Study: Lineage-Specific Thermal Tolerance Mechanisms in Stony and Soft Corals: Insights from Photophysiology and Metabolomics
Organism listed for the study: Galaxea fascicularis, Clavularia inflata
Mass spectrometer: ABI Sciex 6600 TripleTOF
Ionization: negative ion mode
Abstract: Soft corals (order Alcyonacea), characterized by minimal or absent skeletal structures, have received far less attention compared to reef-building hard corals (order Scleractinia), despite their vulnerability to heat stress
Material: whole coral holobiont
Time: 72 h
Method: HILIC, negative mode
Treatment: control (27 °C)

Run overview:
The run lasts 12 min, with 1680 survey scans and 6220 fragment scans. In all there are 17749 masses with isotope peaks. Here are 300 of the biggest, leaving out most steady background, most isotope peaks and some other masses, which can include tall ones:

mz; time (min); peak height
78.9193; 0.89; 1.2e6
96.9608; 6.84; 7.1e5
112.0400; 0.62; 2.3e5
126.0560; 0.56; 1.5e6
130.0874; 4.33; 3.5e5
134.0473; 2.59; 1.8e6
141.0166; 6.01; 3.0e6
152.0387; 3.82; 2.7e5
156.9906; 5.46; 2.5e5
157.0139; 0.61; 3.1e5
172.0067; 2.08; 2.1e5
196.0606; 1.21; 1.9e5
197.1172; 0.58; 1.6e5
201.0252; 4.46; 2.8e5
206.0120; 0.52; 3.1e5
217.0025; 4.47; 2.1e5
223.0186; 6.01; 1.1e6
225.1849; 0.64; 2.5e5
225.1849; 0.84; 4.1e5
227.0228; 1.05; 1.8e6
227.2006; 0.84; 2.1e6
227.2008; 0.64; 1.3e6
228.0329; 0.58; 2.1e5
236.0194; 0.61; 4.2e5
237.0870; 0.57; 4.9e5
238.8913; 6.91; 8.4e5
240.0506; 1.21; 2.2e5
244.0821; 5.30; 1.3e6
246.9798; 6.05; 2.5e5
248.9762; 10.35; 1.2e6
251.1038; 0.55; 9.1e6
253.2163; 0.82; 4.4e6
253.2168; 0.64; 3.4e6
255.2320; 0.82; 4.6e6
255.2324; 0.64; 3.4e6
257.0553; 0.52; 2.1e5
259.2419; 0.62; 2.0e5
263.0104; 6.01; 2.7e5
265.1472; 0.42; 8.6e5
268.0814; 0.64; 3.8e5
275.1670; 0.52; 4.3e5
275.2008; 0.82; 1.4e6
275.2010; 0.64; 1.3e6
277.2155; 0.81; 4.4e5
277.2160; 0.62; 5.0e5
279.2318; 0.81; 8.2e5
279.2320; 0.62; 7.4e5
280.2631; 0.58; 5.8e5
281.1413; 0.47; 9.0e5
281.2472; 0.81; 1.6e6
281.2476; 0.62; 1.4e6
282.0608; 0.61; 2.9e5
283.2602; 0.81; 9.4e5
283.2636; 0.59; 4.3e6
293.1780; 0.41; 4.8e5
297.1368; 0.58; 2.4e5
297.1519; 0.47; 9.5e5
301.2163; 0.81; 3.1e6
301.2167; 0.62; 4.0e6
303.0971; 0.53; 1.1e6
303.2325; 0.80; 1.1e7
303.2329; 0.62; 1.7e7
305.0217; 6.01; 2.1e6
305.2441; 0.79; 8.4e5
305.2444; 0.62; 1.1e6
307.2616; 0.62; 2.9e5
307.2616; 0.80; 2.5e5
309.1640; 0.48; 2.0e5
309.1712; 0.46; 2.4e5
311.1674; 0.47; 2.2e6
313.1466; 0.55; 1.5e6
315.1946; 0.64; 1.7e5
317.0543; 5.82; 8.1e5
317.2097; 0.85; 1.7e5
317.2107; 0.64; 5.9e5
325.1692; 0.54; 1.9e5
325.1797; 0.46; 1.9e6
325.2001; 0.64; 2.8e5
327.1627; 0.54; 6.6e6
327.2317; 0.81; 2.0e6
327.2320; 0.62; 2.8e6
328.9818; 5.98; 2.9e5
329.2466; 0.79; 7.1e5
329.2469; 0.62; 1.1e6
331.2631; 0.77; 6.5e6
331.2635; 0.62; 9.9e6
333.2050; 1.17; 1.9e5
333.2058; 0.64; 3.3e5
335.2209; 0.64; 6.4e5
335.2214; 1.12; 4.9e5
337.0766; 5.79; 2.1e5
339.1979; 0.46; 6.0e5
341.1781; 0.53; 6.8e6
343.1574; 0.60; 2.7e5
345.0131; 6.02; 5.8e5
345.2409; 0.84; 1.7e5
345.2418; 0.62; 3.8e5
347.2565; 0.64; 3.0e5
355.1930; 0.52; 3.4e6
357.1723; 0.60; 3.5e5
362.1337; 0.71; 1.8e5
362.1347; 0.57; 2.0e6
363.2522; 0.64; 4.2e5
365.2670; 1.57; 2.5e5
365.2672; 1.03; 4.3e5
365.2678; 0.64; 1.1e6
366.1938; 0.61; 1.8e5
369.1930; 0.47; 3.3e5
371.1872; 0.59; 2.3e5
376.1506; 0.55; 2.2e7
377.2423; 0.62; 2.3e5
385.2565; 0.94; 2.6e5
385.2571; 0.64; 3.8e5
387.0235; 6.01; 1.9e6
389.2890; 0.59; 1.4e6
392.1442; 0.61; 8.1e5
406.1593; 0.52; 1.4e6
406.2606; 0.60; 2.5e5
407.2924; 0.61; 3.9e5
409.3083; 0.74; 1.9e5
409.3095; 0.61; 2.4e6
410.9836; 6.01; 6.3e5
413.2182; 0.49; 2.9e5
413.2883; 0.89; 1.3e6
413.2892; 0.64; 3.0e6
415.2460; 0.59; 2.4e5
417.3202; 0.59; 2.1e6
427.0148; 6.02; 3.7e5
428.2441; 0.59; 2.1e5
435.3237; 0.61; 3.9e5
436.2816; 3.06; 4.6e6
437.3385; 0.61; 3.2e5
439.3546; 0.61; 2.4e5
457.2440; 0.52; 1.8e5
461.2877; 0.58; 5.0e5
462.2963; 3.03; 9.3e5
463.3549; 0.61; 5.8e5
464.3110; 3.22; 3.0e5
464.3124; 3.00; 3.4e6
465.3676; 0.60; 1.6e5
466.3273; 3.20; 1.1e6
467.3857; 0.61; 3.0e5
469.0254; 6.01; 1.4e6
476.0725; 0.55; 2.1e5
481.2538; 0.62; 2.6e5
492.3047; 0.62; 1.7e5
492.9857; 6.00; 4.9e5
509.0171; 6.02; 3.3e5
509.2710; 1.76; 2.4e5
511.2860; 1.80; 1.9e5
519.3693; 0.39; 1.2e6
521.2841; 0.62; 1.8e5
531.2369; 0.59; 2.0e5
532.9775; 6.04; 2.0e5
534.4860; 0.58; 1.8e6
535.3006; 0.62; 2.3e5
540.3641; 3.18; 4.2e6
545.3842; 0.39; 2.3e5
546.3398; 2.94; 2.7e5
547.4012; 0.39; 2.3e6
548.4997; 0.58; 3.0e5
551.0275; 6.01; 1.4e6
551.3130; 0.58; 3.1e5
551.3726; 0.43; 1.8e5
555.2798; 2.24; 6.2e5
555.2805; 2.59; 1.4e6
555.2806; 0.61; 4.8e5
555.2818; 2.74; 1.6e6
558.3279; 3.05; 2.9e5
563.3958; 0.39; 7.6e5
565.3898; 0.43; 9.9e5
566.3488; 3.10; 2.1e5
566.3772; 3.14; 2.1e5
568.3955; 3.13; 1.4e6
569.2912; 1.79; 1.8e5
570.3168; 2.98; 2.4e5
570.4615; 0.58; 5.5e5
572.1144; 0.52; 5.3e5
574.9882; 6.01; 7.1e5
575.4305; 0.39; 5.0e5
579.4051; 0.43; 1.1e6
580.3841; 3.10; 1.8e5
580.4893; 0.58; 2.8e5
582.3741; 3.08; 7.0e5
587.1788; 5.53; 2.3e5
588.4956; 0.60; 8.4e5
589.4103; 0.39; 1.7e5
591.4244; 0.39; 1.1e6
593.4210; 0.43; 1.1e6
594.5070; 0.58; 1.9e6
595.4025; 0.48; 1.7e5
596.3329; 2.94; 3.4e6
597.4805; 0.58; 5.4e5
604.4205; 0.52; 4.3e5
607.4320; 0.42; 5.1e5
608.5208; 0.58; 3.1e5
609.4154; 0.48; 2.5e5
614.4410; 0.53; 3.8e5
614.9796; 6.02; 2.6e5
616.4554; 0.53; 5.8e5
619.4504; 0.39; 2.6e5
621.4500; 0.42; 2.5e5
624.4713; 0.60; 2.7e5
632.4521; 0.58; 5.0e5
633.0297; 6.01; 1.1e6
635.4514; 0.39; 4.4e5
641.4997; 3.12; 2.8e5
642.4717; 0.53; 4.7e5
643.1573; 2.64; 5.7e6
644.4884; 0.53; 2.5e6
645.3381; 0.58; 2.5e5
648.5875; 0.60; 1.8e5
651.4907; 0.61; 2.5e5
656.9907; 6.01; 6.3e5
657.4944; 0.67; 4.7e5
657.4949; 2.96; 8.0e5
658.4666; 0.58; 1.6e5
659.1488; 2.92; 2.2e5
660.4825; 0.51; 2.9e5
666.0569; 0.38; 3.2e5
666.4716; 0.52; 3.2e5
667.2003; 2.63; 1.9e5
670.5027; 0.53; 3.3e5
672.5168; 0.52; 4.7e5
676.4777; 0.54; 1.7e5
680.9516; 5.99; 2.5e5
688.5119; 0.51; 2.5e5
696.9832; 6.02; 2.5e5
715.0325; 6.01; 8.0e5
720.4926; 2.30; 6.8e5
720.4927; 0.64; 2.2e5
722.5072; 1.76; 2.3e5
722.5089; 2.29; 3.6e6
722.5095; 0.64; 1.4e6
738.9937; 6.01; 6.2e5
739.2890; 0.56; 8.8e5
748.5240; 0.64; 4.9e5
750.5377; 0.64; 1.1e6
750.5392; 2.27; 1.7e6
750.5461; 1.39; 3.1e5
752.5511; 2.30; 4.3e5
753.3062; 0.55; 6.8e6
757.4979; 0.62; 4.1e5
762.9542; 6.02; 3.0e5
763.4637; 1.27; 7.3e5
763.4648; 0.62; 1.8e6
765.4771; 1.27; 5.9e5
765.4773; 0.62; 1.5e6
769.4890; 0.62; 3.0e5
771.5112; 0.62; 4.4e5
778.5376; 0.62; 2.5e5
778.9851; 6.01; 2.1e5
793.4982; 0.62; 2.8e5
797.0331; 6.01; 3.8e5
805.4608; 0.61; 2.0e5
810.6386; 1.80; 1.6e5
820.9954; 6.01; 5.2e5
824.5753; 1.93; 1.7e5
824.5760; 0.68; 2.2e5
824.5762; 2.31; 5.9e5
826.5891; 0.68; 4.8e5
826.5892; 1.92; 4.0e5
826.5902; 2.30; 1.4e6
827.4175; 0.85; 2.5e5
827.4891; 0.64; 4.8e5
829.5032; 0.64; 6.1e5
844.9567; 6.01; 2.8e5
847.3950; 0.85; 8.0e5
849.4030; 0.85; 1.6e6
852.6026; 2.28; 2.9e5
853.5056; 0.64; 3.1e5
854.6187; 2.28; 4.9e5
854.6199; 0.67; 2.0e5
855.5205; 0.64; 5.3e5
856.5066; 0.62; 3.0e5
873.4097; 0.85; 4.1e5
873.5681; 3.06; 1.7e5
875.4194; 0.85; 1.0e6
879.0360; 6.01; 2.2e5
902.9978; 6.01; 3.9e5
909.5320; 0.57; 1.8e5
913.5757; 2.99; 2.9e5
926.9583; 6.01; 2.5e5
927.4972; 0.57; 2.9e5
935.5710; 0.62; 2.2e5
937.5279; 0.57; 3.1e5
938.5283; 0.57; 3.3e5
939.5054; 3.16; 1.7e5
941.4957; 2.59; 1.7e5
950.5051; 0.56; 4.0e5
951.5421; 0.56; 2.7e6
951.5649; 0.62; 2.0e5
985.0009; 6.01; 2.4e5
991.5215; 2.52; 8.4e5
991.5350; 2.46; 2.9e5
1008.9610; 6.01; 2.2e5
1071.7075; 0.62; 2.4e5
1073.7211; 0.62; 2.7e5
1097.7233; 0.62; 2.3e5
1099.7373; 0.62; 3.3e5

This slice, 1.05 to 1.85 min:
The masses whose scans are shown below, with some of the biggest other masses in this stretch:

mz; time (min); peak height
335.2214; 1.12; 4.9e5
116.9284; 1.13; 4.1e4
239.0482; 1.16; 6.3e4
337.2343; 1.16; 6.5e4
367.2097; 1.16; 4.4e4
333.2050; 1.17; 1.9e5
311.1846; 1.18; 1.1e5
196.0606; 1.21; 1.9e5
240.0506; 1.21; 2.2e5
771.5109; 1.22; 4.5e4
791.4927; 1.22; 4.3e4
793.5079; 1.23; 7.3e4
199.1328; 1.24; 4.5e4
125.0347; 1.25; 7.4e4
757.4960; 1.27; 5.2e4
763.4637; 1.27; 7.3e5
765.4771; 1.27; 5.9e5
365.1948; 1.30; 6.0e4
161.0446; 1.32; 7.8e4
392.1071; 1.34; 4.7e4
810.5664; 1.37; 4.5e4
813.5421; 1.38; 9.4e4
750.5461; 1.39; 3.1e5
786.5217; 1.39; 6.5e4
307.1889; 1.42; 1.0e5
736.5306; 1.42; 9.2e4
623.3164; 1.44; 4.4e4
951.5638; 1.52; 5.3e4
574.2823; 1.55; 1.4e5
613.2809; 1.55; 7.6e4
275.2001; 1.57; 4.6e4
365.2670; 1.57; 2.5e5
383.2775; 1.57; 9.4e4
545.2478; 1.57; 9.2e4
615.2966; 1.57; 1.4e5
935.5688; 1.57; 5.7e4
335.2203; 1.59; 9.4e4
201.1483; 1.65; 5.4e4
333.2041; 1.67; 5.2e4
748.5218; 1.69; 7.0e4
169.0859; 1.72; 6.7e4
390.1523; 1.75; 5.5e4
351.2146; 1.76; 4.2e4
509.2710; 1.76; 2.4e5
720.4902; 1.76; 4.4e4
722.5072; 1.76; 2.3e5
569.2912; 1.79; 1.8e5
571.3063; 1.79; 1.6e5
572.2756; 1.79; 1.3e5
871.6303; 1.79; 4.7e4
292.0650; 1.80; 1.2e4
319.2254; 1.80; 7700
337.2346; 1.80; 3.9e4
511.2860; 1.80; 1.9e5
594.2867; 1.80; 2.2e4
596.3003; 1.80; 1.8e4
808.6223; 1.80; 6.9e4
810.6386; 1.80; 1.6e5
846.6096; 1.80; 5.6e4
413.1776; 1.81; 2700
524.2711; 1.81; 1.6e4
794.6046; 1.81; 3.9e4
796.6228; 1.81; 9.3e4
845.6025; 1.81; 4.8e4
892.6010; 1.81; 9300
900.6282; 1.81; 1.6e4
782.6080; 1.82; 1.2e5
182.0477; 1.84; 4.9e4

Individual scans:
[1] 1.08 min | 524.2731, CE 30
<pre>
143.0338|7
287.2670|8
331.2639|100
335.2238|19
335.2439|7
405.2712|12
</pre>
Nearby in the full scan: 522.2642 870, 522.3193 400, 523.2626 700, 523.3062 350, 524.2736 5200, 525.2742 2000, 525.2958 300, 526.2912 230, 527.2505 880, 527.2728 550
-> Ranked ion formulas (unconfirmed): C29H38N3O6-, score 0.13.

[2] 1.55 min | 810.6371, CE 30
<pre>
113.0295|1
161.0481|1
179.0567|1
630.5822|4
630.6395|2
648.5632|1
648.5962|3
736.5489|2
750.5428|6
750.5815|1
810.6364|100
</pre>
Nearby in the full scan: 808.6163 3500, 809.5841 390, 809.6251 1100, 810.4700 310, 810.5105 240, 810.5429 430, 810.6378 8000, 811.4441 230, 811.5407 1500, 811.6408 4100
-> Best ion formula, uncertain: C47H88NO9-. This scan alone may not settle the call.
Annotated peaks:
m/z 179.0567 C6H11O6-
m/z 630.5822 C41H76NO3-
m/z 648.5962 C41H78NO4-
m/z 750.5815 C44H80NO8- (loss of C3H8O)
m/z 810.6364 C47H88NO9- precursor

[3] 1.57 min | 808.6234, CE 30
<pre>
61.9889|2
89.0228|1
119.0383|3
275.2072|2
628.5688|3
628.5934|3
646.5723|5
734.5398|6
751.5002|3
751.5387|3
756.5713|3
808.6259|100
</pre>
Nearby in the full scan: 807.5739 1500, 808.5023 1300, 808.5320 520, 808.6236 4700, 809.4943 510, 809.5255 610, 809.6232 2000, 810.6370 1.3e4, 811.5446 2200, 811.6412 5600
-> Best ion formula, uncertain: C47H86NO9-.
Annotated peaks:
m/z 89.0228 C3H5O3-
m/z 628.5688 C41H74NO3-
m/z 646.5723 C41H76NO4-
m/z 756.5713 C46H78NO7-
m/z 808.6259 C47H86NO9- precursor

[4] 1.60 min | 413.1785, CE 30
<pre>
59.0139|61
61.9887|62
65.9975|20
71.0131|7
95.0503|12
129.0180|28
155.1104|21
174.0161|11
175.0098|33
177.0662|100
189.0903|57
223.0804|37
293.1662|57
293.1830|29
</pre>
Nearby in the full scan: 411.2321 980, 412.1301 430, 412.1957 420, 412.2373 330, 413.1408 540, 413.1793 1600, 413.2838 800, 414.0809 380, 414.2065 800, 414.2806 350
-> Best ion formula, uncertain: C20H29O9-. This ion alone may not settle the call. The spectrum may be mixed.

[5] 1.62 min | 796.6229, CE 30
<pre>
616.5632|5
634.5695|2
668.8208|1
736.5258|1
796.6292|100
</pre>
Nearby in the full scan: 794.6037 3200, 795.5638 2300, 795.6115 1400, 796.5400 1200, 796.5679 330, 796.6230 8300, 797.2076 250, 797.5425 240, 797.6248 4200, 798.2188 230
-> C46H86NO9-; most likely C46H87NO9 as [M-H]-. No structure assigned.
Annotated peaks:
m/z 616.5632 C40H74NO3-
m/z 796.6292 C46H86NO9- precursor

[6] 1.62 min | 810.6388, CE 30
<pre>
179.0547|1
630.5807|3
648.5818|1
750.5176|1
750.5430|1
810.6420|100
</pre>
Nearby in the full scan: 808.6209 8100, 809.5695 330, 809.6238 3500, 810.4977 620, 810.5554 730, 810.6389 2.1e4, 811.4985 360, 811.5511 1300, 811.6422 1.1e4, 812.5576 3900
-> C47H88NO9-; most likely C47H89NO9 as [M-H]-. No structure assigned. Class: Sphingolipids. This scan alone may not settle the call.
Annotated peaks:
m/z 179.0547 C6H11O6-
m/z 630.5807 C41H76NO3-
m/z 648.5818 C37H78NO7-
m/z 810.6420 C47H88NO9- precursor

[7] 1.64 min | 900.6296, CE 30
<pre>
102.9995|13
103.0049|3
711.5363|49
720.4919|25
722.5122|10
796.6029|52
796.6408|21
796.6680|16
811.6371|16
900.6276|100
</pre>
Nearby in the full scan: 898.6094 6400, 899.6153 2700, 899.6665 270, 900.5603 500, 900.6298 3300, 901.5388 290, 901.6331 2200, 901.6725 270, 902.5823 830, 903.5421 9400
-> Best ion formula, uncertain: C49H91NO11P-. This ion alone may not settle the call.
Annotated peaks:
m/z 103.0049 C3H3O4-
m/z 796.6680 C47H90NO8-
m/z 900.6276 C49H91NO11P- precursor

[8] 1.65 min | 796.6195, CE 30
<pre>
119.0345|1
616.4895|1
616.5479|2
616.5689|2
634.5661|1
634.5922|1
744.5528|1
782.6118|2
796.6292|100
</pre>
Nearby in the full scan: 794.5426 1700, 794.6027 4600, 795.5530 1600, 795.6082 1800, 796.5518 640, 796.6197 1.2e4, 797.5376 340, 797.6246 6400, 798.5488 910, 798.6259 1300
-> C46H86NO9-; most likely C46H87NO9 as [M-H]-. No structure assigned. This scan alone may not settle the call.
Annotated peaks:
m/z 119.0345 C4H7O4-
m/z 616.5689 C40H74NO3-
m/z 634.5661 C36H76NO7-
m/z 634.5922 C44H76NO-
m/z 782.6118 C45H84NO9- (loss of CH2)
m/z 796.6292 C46H86NO9- precursor

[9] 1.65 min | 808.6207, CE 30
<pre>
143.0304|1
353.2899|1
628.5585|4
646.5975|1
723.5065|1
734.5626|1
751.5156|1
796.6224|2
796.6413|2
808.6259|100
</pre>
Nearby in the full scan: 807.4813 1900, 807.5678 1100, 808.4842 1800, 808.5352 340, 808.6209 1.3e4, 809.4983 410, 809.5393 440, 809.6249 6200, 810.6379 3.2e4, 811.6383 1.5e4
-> Probably HexCer 41:3;O3, C47H87NO9, as [M-H]-. This scan alone may not settle the call.

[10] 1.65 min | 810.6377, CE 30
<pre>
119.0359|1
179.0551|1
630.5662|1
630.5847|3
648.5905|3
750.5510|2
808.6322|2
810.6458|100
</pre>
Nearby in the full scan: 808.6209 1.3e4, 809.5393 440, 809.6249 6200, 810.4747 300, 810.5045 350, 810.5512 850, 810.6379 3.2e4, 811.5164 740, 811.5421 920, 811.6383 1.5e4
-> Best ion formula, uncertain: C47H88NO9-.
Annotated peaks:
m/z 119.0359 C4H7O4-
m/z 179.0551 C6H11O6-
m/z 630.5847 C41H76NO3-
m/z 648.5905 C41H78NO4-
m/z 810.6458 C47H88NO9- precursor

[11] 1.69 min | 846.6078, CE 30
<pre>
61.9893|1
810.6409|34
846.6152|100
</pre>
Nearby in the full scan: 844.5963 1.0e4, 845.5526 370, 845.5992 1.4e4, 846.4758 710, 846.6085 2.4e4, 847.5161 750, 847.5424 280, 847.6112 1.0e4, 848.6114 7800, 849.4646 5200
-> Elutes with scan 6, and together they fit one molecule, C47H89NO9, as [M-H]- there and [M+Cl]- here. Probably HexCer 41:2;O3, C47H89NO9, as [M+Cl]-. This ion alone may not settle the call.
Annotated peaks:
m/z 810.6409 C47H88NO9- (loss of HCl)
m/z 846.6152 C47H89ClNO9- precursor

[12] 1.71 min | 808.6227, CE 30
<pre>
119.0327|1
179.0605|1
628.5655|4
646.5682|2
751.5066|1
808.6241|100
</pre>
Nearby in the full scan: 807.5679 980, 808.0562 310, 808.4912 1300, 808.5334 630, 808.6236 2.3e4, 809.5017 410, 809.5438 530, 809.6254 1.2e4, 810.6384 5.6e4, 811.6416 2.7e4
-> C47H86NO9-; most likely C47H87NO9 as [M-H]-. No structure assigned. Class: Sphingolipids.
Annotated peaks:
m/z 628.5655 C41H74NO3-
m/z 808.6241 C47H86NO9- precursor

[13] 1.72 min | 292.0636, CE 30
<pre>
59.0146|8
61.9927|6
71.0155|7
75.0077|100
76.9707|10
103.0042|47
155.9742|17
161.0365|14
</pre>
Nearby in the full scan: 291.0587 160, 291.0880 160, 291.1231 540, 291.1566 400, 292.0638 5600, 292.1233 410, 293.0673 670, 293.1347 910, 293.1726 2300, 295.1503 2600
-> Low-mass fragments fit 75.0077 C2H3O3-, 71.0155 C3H3O2-, 59.0146 C2H3O2-.

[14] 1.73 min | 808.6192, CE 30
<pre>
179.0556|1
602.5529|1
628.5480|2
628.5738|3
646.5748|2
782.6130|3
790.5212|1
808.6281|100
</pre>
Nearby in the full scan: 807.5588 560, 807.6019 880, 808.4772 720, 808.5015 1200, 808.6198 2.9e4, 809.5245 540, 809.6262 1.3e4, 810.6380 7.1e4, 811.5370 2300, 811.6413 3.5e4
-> C47H86NO9-; most likely C47H87NO9 as [M-H]-. No structure assigned. Class: Sphingolipids. This scan alone may not settle the call.
Annotated peaks:
m/z 179.0556 C6H11O6-
m/z 602.5529 C39H72NO3-
m/z 628.5738 C45H74N-
m/z 646.5748 C41H76NO4-
m/z 782.6130 C45H84NO9- (loss of C2H2)
m/z 808.6281 C47H86NO9- precursor

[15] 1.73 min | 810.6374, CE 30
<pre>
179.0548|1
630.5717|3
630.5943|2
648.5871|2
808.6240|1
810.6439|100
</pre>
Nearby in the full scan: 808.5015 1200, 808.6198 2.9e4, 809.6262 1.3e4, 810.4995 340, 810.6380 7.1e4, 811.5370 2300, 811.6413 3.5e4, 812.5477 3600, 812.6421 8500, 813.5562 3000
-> Elutes with scan 11, and the two masses fit one molecule, C47H89NO9, as [M+Cl]- there and [M-H]- here. Lipid HexCer 41:2;O3 (C47H89NO9, [M-H]-); chains and positions are not fixed.
Annotated peaks:
m/z 179.0548 C6H11O6-
m/z 630.5943 C45H76N-
m/z 648.5871 C41H78NO4-
m/z 810.6439 C47H88NO9- precursor

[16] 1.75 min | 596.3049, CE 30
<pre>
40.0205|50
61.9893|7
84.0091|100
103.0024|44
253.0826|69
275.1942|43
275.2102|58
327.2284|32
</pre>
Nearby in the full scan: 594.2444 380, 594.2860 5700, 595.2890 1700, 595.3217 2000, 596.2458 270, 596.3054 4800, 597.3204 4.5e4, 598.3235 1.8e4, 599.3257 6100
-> Low-mass fragments fit 103.0024 C3H3O4-, 84.0091 C3H2NO2-, 40.0205 C2H2N-.

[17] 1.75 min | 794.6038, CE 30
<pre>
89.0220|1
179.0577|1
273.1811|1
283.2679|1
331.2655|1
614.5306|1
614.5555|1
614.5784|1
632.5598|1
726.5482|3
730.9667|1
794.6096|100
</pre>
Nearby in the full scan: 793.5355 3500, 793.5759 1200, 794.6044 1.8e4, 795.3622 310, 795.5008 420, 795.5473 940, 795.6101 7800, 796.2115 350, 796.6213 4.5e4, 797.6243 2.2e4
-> Probably HexCer 40:3;O3, C46H85NO9, as [M-H]-. This scan alone may not settle the call.
Annotated peaks:
m/z 331.2655 C22H35O2-
m/z 614.5555 C40H72NO3-
m/z 632.5598 C40H74NO4-
m/z 726.5482 C41H76NO9- (loss of C5H8)
m/z 794.6096 C46H84NO9- precursor

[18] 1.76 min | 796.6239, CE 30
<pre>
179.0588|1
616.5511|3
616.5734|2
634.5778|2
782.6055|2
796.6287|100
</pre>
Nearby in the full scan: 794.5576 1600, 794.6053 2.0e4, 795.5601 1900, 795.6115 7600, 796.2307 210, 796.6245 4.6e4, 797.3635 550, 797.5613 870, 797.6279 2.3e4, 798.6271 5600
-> Elutes with scan 9, whose fragments include this mass, so it may be a piece broken off in the ion source. From this scan alone: C46H86NO9-; most likely C46H87NO9 as [M-H]-. No structure assigned. Class: Sphingolipids.
Annotated peaks:
m/z 634.5778 C40H76NO4-
m/z 782.6055 C45H84NO9- (loss of CH2)
m/z 796.6287 C46H86NO9- precursor

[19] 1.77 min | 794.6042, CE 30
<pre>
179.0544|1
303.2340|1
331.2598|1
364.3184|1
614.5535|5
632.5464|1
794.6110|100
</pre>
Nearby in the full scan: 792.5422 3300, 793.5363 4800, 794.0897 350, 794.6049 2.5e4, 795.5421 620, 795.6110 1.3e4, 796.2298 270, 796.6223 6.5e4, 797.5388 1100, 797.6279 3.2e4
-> Lipid HexCer 40:3;O3 (C46H85NO9, [M-H]-); chains and positions are not fixed.
Annotated peaks:
m/z 179.0544 C6H11O6-
m/z 303.2340 C20H31O2-
m/z 331.2598 C22H35O2-
m/z 364.3184 C23H42NO2-
m/z 614.5535 C40H72NO3-
m/z 794.6110 C46H84NO9- precursor

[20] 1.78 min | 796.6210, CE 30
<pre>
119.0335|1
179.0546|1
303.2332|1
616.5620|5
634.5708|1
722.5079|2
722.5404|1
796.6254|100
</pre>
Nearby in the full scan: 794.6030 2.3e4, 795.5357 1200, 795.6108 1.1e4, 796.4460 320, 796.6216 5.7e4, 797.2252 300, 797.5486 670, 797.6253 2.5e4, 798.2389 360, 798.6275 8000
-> Elutes with scan 9, whose fragments include this mass, so it may be a piece formed before the scan. Going by this scan only: Probably HexCer 40:2;O3, C46H87NO9, as [M-H]-. This scan alone may not settle the call.
Annotated peaks:
m/z 119.0335 C4H7O4-
m/z 179.0546 C6H11O6-
m/z 303.2332 C20H31O2-
m/z 616.5620 C40H74NO3-
m/z 634.5708 C40H76NO4-
m/z 796.6254 C46H86NO9- precursor

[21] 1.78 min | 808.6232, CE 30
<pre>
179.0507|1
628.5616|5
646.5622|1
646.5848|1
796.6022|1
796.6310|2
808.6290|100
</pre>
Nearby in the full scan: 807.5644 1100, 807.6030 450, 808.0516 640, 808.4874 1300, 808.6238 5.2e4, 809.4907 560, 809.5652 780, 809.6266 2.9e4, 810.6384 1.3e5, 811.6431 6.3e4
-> C47H86NO9-; most likely C47H87NO9 as [M-H]-. No structure assigned. Class: Sphingolipids. This scan alone may not settle the call.
Annotated peaks:
m/z 179.0507 C13H7O-
m/z 628.5616 C41H74NO3-
m/z 646.5848 C45H76NO-
m/z 808.6290 C47H86NO9- precursor

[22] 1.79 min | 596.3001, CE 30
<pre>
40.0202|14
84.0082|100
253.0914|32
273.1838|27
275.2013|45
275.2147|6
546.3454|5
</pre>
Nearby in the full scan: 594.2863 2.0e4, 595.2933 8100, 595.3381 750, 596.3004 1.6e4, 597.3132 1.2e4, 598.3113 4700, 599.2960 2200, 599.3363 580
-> Low-mass fragments fit 84.0082 C3H2NO2-, 40.0202 C2H2N-.

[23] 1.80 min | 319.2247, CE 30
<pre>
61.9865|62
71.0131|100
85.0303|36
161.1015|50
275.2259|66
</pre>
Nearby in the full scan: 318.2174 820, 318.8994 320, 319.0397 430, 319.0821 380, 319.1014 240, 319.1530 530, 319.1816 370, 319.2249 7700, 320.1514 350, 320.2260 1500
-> Composition C20H31O3-; not identified further. This scan alone may not settle the call.

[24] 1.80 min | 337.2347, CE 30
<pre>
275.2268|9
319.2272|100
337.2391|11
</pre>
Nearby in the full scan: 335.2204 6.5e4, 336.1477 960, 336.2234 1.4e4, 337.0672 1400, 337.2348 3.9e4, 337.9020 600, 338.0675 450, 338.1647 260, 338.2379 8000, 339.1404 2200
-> Best ion formula, uncertain: C20H33O4-. This ion alone may not settle the call.
Annotated peaks:
m/z 319.2272 C20H31O3- (loss of H2O)
m/z 337.2391 C20H33O4- precursor

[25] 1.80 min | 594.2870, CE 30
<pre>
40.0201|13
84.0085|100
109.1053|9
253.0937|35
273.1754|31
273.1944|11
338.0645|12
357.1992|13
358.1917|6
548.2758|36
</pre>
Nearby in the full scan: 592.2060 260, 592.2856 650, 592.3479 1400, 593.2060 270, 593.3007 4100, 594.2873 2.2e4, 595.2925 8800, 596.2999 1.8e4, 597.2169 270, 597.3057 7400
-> Low-mass fragments fit 84.0085 C3H2NO2-, 40.0201 C2H2N-.

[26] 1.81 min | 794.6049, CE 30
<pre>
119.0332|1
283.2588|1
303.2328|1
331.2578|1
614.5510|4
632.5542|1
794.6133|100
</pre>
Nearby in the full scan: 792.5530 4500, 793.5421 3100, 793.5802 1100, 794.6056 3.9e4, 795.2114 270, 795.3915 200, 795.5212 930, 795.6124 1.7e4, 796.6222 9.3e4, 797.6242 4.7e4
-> Lipid HexCer 40:3;O3 (C46H85NO9, [M-H]-); chains and positions are not fixed.
Annotated peaks:
m/z 119.0332 C4H7O4-
m/z 303.2328 C20H31O2-
m/z 614.5510 C40H72NO3-
m/z 794.6133 C46H84NO9- precursor

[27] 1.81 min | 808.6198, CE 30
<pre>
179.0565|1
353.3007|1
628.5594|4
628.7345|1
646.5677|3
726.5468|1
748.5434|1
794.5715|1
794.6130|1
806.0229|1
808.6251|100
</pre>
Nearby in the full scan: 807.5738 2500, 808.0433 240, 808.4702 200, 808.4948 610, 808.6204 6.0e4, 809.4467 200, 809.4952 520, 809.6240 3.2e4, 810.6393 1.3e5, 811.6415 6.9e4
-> C47H86NO9-; most likely C47H87NO9 as [M-H]-. No structure assigned. Class: Sphingolipids. This scan alone may not settle the call.
Annotated peaks:
m/z 179.0565 C6H11O6-
m/z 726.5468 C41H76NO9- (loss of C6H10)
m/z 794.6130 C46H84NO9- (loss of CH2)
m/z 808.6251 C47H86NO9- precursor

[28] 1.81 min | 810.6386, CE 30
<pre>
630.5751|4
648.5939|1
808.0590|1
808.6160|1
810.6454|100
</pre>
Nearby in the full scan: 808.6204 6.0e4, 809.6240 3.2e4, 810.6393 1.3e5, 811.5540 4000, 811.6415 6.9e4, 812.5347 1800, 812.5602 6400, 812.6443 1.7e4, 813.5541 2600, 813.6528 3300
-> Appears at about the same time as scan 11, and the two masses fit one molecule, C47H89NO9, as [M+Cl]- there and [M-H]- here. Lipid HexCer 41:2;O3 (C47H89NO9, [M-H]-); chains and positions are not fixed.
Annotated peaks:
m/z 648.5939 C41H78NO4-
m/z 810.6454 C47H88NO9- precursor

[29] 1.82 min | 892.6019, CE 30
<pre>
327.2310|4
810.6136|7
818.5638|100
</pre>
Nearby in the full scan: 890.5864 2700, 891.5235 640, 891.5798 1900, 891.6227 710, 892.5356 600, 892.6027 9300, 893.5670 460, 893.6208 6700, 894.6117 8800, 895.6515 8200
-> Best ion formula, uncertain: C50H87NO10P-. This scan alone may not settle the call.
Annotated peaks:
m/z 818.5638 C47H81NO8P- (loss of C3H6O2)

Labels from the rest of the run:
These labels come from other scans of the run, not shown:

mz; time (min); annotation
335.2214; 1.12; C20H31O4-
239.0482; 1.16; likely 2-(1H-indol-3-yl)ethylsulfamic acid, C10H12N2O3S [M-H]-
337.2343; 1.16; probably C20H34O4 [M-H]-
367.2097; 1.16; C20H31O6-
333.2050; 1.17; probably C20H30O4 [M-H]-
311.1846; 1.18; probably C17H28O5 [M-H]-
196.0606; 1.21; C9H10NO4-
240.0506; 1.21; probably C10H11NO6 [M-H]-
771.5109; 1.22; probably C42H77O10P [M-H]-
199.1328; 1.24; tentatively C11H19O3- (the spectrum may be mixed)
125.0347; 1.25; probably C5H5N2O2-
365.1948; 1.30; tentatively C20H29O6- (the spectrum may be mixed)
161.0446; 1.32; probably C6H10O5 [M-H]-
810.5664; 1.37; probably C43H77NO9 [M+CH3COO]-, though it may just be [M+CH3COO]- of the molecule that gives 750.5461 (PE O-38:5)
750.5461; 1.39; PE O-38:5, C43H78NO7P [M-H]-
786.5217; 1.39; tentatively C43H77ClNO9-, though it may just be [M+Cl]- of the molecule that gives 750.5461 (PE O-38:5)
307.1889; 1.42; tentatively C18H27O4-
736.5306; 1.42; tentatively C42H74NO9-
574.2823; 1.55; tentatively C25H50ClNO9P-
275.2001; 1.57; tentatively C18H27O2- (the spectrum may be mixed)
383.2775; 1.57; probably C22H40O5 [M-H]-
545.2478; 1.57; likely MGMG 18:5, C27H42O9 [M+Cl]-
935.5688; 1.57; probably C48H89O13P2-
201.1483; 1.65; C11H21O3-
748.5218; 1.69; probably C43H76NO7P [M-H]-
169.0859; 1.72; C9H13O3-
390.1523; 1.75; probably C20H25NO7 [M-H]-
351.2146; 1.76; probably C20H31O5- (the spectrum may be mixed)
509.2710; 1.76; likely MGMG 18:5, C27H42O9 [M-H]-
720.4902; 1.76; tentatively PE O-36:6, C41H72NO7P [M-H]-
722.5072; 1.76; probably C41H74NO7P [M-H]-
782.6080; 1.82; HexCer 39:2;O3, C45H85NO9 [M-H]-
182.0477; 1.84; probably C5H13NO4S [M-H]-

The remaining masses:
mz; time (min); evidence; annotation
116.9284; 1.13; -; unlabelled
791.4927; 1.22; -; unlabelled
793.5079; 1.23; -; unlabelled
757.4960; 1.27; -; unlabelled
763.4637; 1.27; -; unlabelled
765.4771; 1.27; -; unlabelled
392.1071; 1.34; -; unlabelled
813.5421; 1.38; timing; probably [M+NO3]- of the molecule that gives 750.5461 (PE O-38:5)
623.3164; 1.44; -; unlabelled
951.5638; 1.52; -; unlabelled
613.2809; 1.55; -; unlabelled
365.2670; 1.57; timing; probably [M-H-H2O]- of the molecule that gives 383.2775 (C22H40O5)
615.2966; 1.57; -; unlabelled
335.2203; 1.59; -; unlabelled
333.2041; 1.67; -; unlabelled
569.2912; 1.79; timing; probably [M+CH3COO]- of the molecule that gives 509.2710 (likely MGMG 18:5)
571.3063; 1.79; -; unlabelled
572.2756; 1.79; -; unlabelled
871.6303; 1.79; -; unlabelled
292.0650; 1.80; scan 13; unlabelled
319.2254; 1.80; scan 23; probably C20H31O3-
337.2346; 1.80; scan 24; tentatively C20H33O4-
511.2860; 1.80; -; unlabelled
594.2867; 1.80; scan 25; unlabelled
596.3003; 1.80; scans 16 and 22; unlabelled
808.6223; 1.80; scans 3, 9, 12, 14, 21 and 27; likely HexCer 41:3;O3, C47H87NO9 [M-H]-
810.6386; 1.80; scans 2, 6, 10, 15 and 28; HexCer 41:2;O3, C47H89NO9 [M-H]-
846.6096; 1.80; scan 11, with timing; probably [M+Cl]- of the molecule that gives 810.6386 (HexCer 41:2;O3)
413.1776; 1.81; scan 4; tentatively C20H29O9- (the spectrum may be mixed)
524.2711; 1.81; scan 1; unlabelled
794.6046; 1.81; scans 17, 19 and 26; likely HexCer 40:3;O3, C46H85NO9 [M-H]-
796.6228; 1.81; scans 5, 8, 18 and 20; likely HexCer 40:2;O3, C46H87NO9 [M-H]-
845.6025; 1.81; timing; probably [M+NO3]- of the molecule that gives 782.6080 (HexCer 39:2;O3)
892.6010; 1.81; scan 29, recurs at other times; tentatively C50H87NO10P- (perhaps background, or a peak's tail)
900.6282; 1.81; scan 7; tentatively C49H91NO11P-

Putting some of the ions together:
- At 1.39 min, 2 masses probably come from one molecule, PE O-38:5 (C43H78NO7P): 750.5461 [M-H]- and 813.5421 [M+NO3]-.
- At 1.57 min, 2 masses probably come from one molecule, C22H40O5: 383.2775 [M-H]- and 365.2670 [M-H-H2O]-.
- At 1.76 min, 2 masses probably come from one molecule, likely MGMG 18:5 (C27H42O9): 509.2710 [M-H]- and 569.2912 [M+CH3COO]-.
- At 1.80 min, 2 masses probably come from one molecule, HexCer 41:2;O3 (C47H89NO9): 810.6386 [M-H]- and 846.6096 [M+Cl]-.
- At 1.82 min, 2 masses probably come from one molecule, HexCer 39:2;O3 (C45H85NO9): 782.6080 [M-H]- and 845.6025 [M+NO3]-.